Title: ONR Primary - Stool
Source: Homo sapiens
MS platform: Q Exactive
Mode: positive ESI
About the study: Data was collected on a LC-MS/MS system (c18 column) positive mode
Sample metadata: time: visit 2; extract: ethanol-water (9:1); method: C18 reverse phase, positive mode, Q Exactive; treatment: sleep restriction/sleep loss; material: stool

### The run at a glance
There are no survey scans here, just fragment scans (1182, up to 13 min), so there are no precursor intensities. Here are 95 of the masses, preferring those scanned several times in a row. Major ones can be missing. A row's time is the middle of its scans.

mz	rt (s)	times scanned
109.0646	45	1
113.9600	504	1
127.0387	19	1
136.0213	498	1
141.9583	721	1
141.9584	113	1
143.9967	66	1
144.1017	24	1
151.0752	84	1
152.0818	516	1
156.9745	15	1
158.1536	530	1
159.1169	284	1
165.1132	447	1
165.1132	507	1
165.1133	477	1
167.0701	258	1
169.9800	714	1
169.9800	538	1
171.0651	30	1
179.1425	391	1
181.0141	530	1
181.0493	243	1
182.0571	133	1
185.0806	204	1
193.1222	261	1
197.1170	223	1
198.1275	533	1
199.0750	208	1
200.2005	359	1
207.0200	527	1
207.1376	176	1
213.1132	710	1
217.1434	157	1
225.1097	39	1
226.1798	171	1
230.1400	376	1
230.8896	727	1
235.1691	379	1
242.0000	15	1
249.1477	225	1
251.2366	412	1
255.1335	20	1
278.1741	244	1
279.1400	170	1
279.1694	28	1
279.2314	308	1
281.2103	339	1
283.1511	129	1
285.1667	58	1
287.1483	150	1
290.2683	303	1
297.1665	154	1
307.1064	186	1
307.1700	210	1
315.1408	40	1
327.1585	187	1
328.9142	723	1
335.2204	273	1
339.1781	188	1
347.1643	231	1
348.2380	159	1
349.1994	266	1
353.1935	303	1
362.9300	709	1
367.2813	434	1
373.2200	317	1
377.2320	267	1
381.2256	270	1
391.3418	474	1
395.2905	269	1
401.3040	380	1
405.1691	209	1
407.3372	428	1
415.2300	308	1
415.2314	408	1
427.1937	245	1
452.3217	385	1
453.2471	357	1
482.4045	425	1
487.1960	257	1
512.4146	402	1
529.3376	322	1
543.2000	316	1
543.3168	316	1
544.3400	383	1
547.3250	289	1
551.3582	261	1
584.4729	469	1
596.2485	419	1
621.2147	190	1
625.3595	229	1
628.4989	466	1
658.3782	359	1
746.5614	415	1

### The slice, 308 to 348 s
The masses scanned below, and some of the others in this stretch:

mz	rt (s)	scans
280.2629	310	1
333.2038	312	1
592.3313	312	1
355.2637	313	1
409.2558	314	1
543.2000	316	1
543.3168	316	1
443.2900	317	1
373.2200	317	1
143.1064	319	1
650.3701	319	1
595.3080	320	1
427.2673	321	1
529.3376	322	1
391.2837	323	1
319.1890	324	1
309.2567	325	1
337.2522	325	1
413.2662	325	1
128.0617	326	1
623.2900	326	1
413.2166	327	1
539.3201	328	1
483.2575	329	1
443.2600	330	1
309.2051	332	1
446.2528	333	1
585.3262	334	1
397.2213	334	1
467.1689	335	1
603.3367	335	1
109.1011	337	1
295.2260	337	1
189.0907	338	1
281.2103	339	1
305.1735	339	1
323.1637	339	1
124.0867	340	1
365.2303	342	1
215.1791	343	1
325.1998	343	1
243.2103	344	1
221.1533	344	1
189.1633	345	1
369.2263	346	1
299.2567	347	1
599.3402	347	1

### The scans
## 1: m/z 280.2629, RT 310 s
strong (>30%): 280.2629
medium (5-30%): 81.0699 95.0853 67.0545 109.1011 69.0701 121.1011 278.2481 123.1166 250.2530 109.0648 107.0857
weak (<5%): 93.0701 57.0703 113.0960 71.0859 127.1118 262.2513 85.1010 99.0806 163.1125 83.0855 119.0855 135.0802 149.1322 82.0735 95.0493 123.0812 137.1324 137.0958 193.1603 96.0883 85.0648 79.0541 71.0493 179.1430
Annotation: Ion formula C18H34NO+; adduct and structure open. This scan alone may not settle the call.
Peaks: m/z 280.2629 C18H34NO+ precursor; m/z 250.2530 C17H32N+ (CH2O lost); m/z 179.1430 C12H19O+ (C6H15N lost); m/z 149.1322 C11H17+ (C7H17NO lost); m/z 137.1324 C10H17+ (C8H17NO lost); m/z 137.0958 C9H13O+ (C9H21N lost); m/z 135.0802 C9H11O+; m/z 127.1118 C8H15O+ (C10H19N lost); m/z 123.1166 C9H15+ (C9H19NO lost); m/z 123.0812 C8H11O+ (C10H23N lost); m/z 121.1011 C9H13+ (C9H21NO lost); m/z 119.0855 C9H11+; m/z 113.0960 C7H13O+ (C11H21N lost); m/z 109.1011 C8H13+ (C10H21NO lost); m/z 109.0648 C7H9O+ (C11H25N lost); m/z 107.0857 C8H11+ (C10H23NO lost); m/z 99.0806 C6H11O+ (C12H23N lost); m/z 95.0853 C7H11+ (C11H23NO lost); m/z 95.0493 C6H7O+ (C12H27N lost); m/z 93.0701 C7H9+ (C11H25NO lost); m/z 85.1010 C6H13+ (C12H21NO lost); m/z 85.0648 C5H9O+ (C13H25N lost); m/z 83.0855 C6H11+ (C12H23NO lost); m/z 81.0699 C6H9+ (C12H25NO lost); m/z 79.0541 C6H7+; m/z 71.0859 C5H11+; m/z 71.0493 C4H7O+; m/z 69.0701 C5H9+; m/z 67.0545 C5H7+; m/z 57.0703 C4H9+

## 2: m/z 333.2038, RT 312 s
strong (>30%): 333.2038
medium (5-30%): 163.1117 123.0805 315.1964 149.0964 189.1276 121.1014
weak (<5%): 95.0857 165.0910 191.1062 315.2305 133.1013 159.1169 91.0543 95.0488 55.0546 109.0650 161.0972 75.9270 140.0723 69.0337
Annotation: Best ion formula, uncertain: C18H30NaO4+. This ion alone may not settle the call.
Peaks: m/z 333.2038 C18H30NaO4+ precursor; m/z 191.1062 C12H15O2+; m/z 189.1276 C13H17O+; m/z 165.0910 C10H13O2+ (C8H17NaO2 lost); m/z 163.1117 C11H15O+ (C7H15NaO3 lost); m/z 159.1169 C12H15+; m/z 149.0964 C10H13O+ (C8H17NaO3 lost); m/z 133.1013 C10H13+; m/z 123.0805 C8H11O+; m/z 121.1014 C9H13+; m/z 109.0650 C7H9O+; m/z 95.0857 C7H11+; m/z 95.0488 C6H7O+; m/z 91.0543 C7H7+; m/z 69.0337 C4H5O+; m/z 55.0546 C4H7+

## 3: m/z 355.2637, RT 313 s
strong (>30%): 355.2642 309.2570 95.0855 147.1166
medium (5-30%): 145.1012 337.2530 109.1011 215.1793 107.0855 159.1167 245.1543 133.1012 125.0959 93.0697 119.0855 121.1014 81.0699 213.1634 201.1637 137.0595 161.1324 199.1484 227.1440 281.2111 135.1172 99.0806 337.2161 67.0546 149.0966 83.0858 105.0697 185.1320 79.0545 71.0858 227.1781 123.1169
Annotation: Tentatively 12-Ketolithocholic acid, CC(CCC(=O)O)C1CCC2C3CCC4CC(O)CCC4(C)C3CC(=O)C12C (C24H38O4, [M+H-2H2O]+).
Peaks: m/z 355.2642 C24H35O2+ precursor; m/z 337.2530 C24H33O+ (H2O lost); m/z 309.2570 C23H33+ (CH2O2 lost); m/z 245.1543 C16H21O2+ (C8H14 lost); m/z 215.1793 C16H23+ (C8H12O2 lost); m/z 213.1634 C16H21+ (C8H14O2 lost); m/z 201.1637 C15H21+ (C9H14O2 lost); m/z 199.1484 C15H19+ (C9H16O2 lost); m/z 185.1320 C14H17+ (C10H18O2 lost); m/z 161.1324 C12H17+ (C12H18O2 lost); m/z 159.1167 C12H15+ (C12H20O2 lost); m/z 149.0966 C10H13O+; m/z 147.1166 C11H15+; m/z 145.1012 C11H13+; m/z 137.0595 C8H9O2+; m/z 135.1172 C10H15+; m/z 133.1012 C10H13+; m/z 125.0959 C8H13O+; m/z 123.1169 C9H15+; m/z 121.1014 C9H13+; m/z 119.0855 C9H11+; m/z 109.1011 C8H13+; m/z 107.0855 C8H11+; m/z 105.0697 C8H9+; m/z 99.0806 C6H11O+; m/z 95.0855 C7H11+; m/z 93.0697 C7H9+; m/z 83.0858 C6H11+; m/z 81.0699 C6H9+; m/z 79.0545 C6H7+; m/z 71.0858 C5H11+; m/z 67.0546 C5H7+
Chance of each structure for C24H38O4 [M+H-2H2O]+: 0.59 12-Ketolithocholic acid, CC(CCC(=O)O)C1CCC2C3CCC4CC(O)CCC4(C)C3CC(=O)C12C; 0.41 not listed

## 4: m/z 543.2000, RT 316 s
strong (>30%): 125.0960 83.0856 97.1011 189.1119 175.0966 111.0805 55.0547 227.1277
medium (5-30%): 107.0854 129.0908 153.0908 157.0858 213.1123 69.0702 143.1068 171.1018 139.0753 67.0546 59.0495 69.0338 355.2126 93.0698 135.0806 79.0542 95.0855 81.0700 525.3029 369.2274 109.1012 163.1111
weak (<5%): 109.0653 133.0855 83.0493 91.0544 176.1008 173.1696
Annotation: Tentative formulas, best first: C32H31O8+, score 0.76; C24H35N2O10S+, score 0.18. Assuming C32H31O8+: assigned product ions: 227.1277 C12H19O4+, 213.1123 C11H17O4+, 189.1119 C9H17O4+, 175.0966 C8H15O4+, 171.1018 C9H15O3+, 163.1111 C11H15O+, 157.0858 C8H13O3+, 153.0908 C9H13O2+, 143.1068 C8H15O2+, 139.0753 C8H11O2+, 135.0806 C9H11O+, 129.0908 C7H13O2+, 125.0960 C8H13O+, 111.0805 C7H11O+, 109.1012 C8H13+, 109.0653 C7H9O+, 107.0854 C8H11+, 97.1011 C7H13+, 95.0855 C7H11+, 93.0698 C7H9+, 83.0856 C6H11+, 81.0700 C6H9+, 79.0542 C6H7+, 69.0702 C5H9+, 69.0338 C4H5O+, 67.0546 C5H7+, 59.0495 C3H7O+, 55.0547 C4H7+.

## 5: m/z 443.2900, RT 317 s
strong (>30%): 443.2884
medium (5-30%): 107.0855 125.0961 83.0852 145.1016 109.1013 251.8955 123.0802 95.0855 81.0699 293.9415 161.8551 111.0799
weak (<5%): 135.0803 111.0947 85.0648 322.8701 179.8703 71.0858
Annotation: Small ions: 145.1016 C11H13+, 135.0803 C9H11O+, 125.0961 C8H13O+, 123.0802 C8H11O+, 109.1013 C8H13+, 107.0855 C8H11+, 95.0855 C7H11+, 85.0648 C5H9O+, 83.0852 C6H11+, 81.0699 C6H9+, 71.0858 C5H11+.

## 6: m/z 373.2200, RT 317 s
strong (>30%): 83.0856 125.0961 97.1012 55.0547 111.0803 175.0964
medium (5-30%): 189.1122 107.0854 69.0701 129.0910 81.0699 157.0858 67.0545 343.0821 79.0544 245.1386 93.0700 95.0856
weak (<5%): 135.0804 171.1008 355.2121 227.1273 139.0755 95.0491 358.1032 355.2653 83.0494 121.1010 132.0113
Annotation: Best ion formula, uncertain: C19H33O7+.
Peaks: m/z 355.2121 C19H31O6+ (H2O lost); m/z 245.1386 C12H21O5+ (C7H12O2 lost); m/z 227.1273 C12H19O4+ (C7H14O3 lost); m/z 189.1122 C9H17O4+ (C10H16O3 lost); m/z 175.0964 C8H15O4+ (C11H18O3 lost); m/z 171.1008 C9H15O3+; m/z 157.0858 C8H13O3+; m/z 139.0755 C8H11O2+; m/z 135.0804 C9H11O+; m/z 129.0910 C7H13O2+; m/z 125.0961 C8H13O+; m/z 111.0803 C7H11O+; m/z 107.0854 C8H11+; m/z 97.1012 C7H13+; m/z 95.0856 C7H11+; m/z 93.0700 C7H9+; m/z 83.0856 C6H11+; m/z 81.0699 C6H9+; m/z 79.0544 C6H7+; m/z 69.0701 C5H9+; m/z 67.0545 C5H7+; m/z 55.0547 C4H7+

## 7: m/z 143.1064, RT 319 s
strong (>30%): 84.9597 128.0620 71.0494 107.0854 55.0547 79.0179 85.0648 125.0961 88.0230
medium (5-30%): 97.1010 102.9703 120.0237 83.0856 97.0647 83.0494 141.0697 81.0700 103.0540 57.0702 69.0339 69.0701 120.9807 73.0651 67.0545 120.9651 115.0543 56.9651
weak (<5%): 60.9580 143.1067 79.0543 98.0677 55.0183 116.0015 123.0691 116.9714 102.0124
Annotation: Ion formula C8H15O2+; adduct and structure open.

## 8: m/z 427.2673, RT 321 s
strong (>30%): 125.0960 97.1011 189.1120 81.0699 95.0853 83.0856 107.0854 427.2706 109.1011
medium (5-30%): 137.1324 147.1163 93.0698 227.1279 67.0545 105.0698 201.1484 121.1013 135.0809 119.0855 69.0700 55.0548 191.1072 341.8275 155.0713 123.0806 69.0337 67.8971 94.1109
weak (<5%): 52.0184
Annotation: Ion C23H39O7+, likely [M+H]+ of C23H38O7; structure open.
Peaks: m/z 427.2706 C23H39O7+ precursor; m/z 227.1279 C12H19O4+; m/z 201.1484 C11H21O3+; m/z 191.1072 C12H15O2+; m/z 189.1120 C9H17O4+; m/z 147.1163 C11H15+; m/z 137.1324 C10H17+; m/z 135.0809 C9H11O+; m/z 125.0960 C8H13O+; m/z 123.0806 C8H11O+; m/z 121.1013 C9H13+; m/z 119.0855 C9H11+; m/z 109.1011 C8H13+; m/z 107.0854 C8H11+; m/z 105.0698 C8H9+; m/z 97.1011 C7H13+; m/z 95.0853 C7H11+; m/z 93.0698 C7H9+; m/z 83.0856 C6H11+; m/z 81.0699 C6H9+; m/z 69.0700 C5H9+; m/z 69.0337 C4H5O+; m/z 67.0545 C5H7+; m/z 55.0548 C4H7+

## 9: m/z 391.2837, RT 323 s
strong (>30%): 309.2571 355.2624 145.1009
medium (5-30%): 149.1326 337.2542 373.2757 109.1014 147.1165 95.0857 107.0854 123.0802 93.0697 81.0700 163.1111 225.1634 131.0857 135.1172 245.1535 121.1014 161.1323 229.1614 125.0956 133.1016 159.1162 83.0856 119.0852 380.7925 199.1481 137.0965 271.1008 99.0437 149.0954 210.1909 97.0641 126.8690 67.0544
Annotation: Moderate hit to 12-Ketolithocholic acid, CC(CCC(=O)O)C1CCC2C3CCC4CC(O)CCC4(C)C3CC(=O)C12C; C24H38O4 as [M+H]+. The formula is firmer than the structure.
Peaks: m/z 355.2624 C24H35O2+ (2 H2O lost); m/z 309.2571 C23H33+; m/z 245.1535 C16H21O2+ (C8H18O2 lost); m/z 199.1481 C15H19+ (C9H20O4 lost); m/z 161.1323 C12H17+; m/z 159.1162 C12H15+; m/z 149.1326 C11H17+; m/z 147.1165 C11H15+; m/z 145.1009 C11H13+; m/z 135.1172 C10H15+; m/z 133.1016 C10H13+; m/z 131.0857 C10H11+; m/z 121.1014 C9H13+; m/z 119.0852 C9H11+; m/z 109.1014 C8H13+; m/z 107.0854 C8H11+; m/z 95.0857 C7H11+; m/z 93.0697 C7H9+; m/z 83.0856 C6H11+; m/z 81.0700 C6H9+; m/z 67.0544 C5H7+

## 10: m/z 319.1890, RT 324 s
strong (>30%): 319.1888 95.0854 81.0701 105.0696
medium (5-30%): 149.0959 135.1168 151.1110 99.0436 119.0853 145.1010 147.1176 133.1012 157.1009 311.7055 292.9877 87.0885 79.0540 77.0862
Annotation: Best ion formula, uncertain: C19H27O4+.
Peaks: m/z 319.1888 C19H27O4+ precursor; m/z 157.1009 C12H13+ (C7H14O4 lost); m/z 151.1110 C10H15O+ (C9H12O3 lost); m/z 149.0959 C10H13O+ (C9H14O3 lost); m/z 147.1176 C11H15+ (C8H12O4 lost); m/z 145.1010 C11H13+ (C8H14O4 lost); m/z 135.1168 C10H15+ (C9H12O4 lost); m/z 133.1012 C10H13+ (C9H14O4 lost); m/z 119.0853 C9H11+; m/z 105.0696 C8H9+; m/z 99.0436 C5H7O2+; m/z 95.0854 C7H11+; m/z 81.0701 C6H9+; m/z 79.0540 C6H7+

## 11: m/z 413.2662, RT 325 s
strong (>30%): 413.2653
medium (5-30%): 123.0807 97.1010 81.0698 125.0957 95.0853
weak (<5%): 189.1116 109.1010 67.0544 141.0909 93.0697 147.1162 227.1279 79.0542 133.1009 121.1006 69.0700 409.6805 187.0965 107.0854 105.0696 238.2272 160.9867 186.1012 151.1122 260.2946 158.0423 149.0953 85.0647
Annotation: Comes out with scan 9, and the two masses fit one molecule, C24H38O4, as [M+H]+ there and [M+Na]+ here. Tentatively 12-Ketolithocholic acid, CC(CCC(=O)O)C1CCC2C3CCC4CC(O)CCC4(C)C3CC(=O)C12C or a related isomer (C24H38O4, [M+Na]+). This ion alone may not settle the call.
Peaks: m/z 413.2653 C24H38NaO4+ precursor; m/z 227.1279 C12H19O4+ (C12H19Na lost); m/z 189.1116 C9H17O4+; m/z 187.0965 C9H15O4+; m/z 186.1012 C11H15NaO+•; m/z 151.1122 C10H15O+; m/z 149.0953 C10H13O+; m/z 147.1162 C11H15+; m/z 141.0909 C8H13O2+; m/z 133.1009 C10H13+; m/z 125.0957 C8H13O+; m/z 123.0807 C8H11O+; m/z 121.1006 C9H13+; m/z 109.1010 C8H13+; m/z 107.0854 C8H11+; m/z 105.0696 C8H9+; m/z 97.1010 C7H13+; m/z 95.0853 C7H11+; m/z 93.0697 C7H9+; m/z 85.0647 C5H9O+; m/z 81.0698 C6H9+; m/z 79.0542 C6H7+; m/z 69.0700 C5H9+; m/z 67.0544 C5H7+

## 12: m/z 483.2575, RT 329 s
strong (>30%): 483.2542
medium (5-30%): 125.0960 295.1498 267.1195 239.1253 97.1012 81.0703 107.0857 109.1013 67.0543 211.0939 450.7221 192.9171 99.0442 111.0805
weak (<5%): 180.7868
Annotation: Ion C23H40NaO9+, likely [M+Na]+ of C23H40O9; structure open. This scan alone may not settle the call.
Peaks: m/z 483.2542 C23H40NaO9+ precursor; m/z 267.1195 C12H20NaO5+; m/z 239.1253 C11H20NaO4+; m/z 211.0939 C9H16NaO4+; m/z 125.0960 C8H13O+; m/z 111.0805 C7H11O+; m/z 109.1013 C8H13+; m/z 107.0857 C8H11+; m/z 99.0442 C5H7O2+; m/z 97.1012 C7H13+; m/z 81.0703 C6H9+; m/z 67.0543 C5H7+

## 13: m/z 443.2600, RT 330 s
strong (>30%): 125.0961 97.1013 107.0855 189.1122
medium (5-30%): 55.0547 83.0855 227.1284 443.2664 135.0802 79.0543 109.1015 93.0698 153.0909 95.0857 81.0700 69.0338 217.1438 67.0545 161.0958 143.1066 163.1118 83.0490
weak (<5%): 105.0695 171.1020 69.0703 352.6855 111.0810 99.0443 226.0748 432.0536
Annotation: Small ions: 163.1118 C11H15O+, 143.1066 C8H15O2+, 135.0802 C9H11O+, 125.0961 C8H13O+, 109.1015 C8H13+, 107.0855 C8H11+, 97.1013 C7H13+, 95.0857 C7H11+, 93.0698 C7H9+, 83.0855 C6H11+, 83.0490 C5H7O+, 81.0700 C6H9+, 79.0543 C6H7+, 69.0338 C4H5O+, 67.0545 C5H7+, 55.0547 C4H7+.

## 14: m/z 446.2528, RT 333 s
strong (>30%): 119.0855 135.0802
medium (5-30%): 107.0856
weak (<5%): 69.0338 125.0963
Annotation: Ion C25H36NO6+, likely [M+NH4]+ of C25H32O6; structure open.
Peaks: m/z 135.0802 C9H11O+; m/z 119.0855 C9H11+; m/z 107.0856 C8H11+
Chance of each structure for C25H32O6 [M+NH4]+: 0.13 Cc1ccc(C2OC(C(O)CO)C3OC(c4ccc(C)c(C)c4)OC(C)C3O2)cc1C; 0.09 Cc1ccc(C2OC3COC(c4ccc(C(C)C)cc4)OC3C(C(O)CO)O2)cc1C; 0.05 Cc1ccc(C2OCC3OC(c4ccc(C(C)C)cc4)OC(C(O)CO)C3O2)cc1C; 0.73 not listed

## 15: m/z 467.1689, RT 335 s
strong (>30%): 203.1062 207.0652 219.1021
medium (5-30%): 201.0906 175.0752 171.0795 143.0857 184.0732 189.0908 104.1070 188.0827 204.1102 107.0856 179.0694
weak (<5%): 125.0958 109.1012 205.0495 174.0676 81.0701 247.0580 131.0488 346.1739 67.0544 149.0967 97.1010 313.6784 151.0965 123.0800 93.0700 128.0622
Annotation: Small ions: 143.0857 C11H11+, 107.0856 C8H11+, 104.1070 C5H14NO+.

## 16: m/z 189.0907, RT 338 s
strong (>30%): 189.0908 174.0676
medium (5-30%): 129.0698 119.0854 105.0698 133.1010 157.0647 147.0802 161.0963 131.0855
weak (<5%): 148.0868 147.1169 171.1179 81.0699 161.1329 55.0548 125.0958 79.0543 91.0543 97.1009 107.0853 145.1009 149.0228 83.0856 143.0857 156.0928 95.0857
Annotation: Best ion formula, uncertain: C12H13O2+. This scan alone may not settle the call.
Peaks: m/z 189.0908 C12H13O2+ precursor; m/z 174.0676 C11H10O2+•; m/z 161.0963 C11H13O+ (CO lost); m/z 157.0647 C11H9O+ (CH4O lost); m/z 147.0802 C10H11O+ (C2H2O lost); m/z 145.1009 C11H13+ (CO2 lost); m/z 143.0857 C11H11+ (CH2O2 lost); m/z 133.1010 C10H13+ (C2O2 lost); m/z 131.0855 C10H11+ (C2H2O2 lost); m/z 129.0698 C10H9+ (C2H4O2 lost); m/z 119.0854 C9H11+ (C3H2O2 lost); m/z 107.0853 C8H11+ (C4H2O2 lost); m/z 105.0698 C8H9+ (C4H4O2 lost); m/z 91.0543 C7H7+ (C5H6O2 lost); m/z 81.0699 C6H9+ (C6H4O2 lost); m/z 79.0543 C6H7+ (C6H6O2 lost); m/z 55.0548 C4H7+ (C8H6O2 lost)

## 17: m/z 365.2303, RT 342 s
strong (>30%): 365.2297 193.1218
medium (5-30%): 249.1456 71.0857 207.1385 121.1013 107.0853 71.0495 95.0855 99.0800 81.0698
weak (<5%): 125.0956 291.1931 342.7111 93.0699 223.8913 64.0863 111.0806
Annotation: Small ions: 125.0956 C8H13O+, 121.1013 C9H13+, 111.0806 C7H11O+, 107.0853 C8H11+, 99.0800 C6H11O+, 95.0855 C7H11+, 93.0699 C7H9+, 81.0698 C6H9+, 71.0857 C5H11+, 71.0495 C4H7O+.

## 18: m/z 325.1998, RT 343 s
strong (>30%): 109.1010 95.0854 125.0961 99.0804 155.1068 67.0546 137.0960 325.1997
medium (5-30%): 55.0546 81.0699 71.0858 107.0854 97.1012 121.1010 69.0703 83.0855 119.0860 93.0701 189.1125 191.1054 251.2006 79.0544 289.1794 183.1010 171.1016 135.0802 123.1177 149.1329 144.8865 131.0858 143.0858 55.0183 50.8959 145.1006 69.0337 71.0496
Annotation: Best ion formula, uncertain: C18H29O5+.
Peaks: m/z 325.1997 C18H29O5+ precursor; m/z 289.1794 C18H25O3+ (2 H2O lost); m/z 251.2006 C16H27O2+ (C2H2O3 lost); m/z 189.1125 C9H17O4+ (C9H12O lost); m/z 183.1010 C10H15O3+ (C8H14O2 lost); m/z 171.1016 C9H15O3+ (C9H14O2 lost); m/z 155.1068 C9H15O2+ (C9H14O3 lost); m/z 149.1329 C11H17+ (C7H12O5 lost); m/z 145.1006 C11H13+ (C7H16O5 lost); m/z 143.0858 C11H11+; m/z 137.0960 C9H13O+ (C9H16O4 lost); m/z 135.0802 C9H11O+ (C9H18O4 lost); m/z 131.0858 C10H11+ (C8H18O5 lost); m/z 125.0961 C8H13O+; m/z 123.1177 C9H15+; m/z 121.1010 C9H13+; m/z 119.0860 C9H11+; m/z 109.1010 C8H13+; m/z 107.0854 C8H11+; m/z 99.0804 C6H11O+; m/z 97.1012 C7H13+; m/z 95.0854 C7H11+; m/z 93.0701 C7H9+; m/z 83.0855 C6H11+; m/z 81.0699 C6H9+; m/z 79.0544 C6H7+; m/z 71.0858 C5H11+; m/z 71.0496 C4H7O+; m/z 69.0703 C5H9+; m/z 69.0337 C4H5O+; m/z 67.0546 C5H7+; m/z 55.0546 C4H7+; m/z 55.0183 C3H3O+

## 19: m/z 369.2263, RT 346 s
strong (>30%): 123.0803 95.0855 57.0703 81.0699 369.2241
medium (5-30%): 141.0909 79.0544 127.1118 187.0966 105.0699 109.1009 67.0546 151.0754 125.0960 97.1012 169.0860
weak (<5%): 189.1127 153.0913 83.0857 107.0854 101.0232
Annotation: Ion C20H33O6+, likely [M+H]+ of C20H32O6; structure open.
Peaks: m/z 369.2241 C20H33O6+ precursor; m/z 189.1127 C9H17O4+ (C11H16O2 lost); m/z 187.0966 C9H15O4+ (C11H18O2 lost); m/z 169.0860 C9H13O3+; m/z 151.0754 C9H11O2+; m/z 141.0909 C8H13O2+; m/z 127.1118 C8H15O+; m/z 125.0960 C8H13O+; m/z 123.0803 C8H11O+; m/z 109.1009 C8H13+; m/z 105.0699 C8H9+; m/z 97.1012 C7H13+; m/z 95.0855 C7H11+; m/z 81.0699 C6H9+; m/z 79.0544 C6H7+; m/z 67.0546 C5H7+; m/z 57.0703 C4H9+

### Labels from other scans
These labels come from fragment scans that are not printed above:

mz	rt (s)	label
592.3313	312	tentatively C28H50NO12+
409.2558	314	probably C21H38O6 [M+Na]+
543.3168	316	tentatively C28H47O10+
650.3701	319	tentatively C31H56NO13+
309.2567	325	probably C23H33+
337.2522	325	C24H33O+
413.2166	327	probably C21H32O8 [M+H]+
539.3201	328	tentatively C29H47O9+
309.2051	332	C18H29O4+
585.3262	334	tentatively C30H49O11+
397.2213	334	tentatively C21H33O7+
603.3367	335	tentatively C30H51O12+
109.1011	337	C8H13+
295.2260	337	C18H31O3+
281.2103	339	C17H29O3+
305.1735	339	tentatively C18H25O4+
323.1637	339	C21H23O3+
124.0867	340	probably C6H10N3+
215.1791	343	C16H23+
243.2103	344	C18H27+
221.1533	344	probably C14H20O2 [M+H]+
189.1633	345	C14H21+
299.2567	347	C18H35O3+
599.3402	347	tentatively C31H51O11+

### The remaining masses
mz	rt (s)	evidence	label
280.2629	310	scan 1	probably C18H34NO+
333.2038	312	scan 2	tentatively C18H30NaO4+
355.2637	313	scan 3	tentatively 12-Ketolithocholic acid, C24H38O4 [M+H-2H2O]+
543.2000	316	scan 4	unknown
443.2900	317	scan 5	unknown
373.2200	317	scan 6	tentatively C19H33O7+
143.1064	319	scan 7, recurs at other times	probably C8H15O2+ (perhaps background, or a peak's tail)
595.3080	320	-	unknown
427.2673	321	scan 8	probably C23H38O7 [M+H]+
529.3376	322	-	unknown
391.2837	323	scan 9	tentatively 12-Ketolithocholic acid or an isomer, C24H38O4 [M+H]+
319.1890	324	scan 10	tentatively C19H27O4+
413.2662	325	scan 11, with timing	probably [M+Na]+ of the molecule that gives 391.2837 (tentatively 12-Ketolithocholic acid or an isomer)
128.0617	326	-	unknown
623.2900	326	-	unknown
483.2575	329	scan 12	probably C23H40O9 [M+Na]+
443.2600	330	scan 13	unknown
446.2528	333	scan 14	probably C25H32O6 [M+NH4]+
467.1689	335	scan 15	unknown
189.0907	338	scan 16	tentatively C12H13O2+
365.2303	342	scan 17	unknown
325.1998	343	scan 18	tentatively C18H29O5+
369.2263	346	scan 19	probably C20H32O6 [M+H]+

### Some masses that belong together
- At 323 s, 2 masses probably come from one molecule, tentatively 12-Ketolithocholic acid or an isomer (C24H38O4): 391.2837 [M+H]+ and 413.2662 [M+Na]+.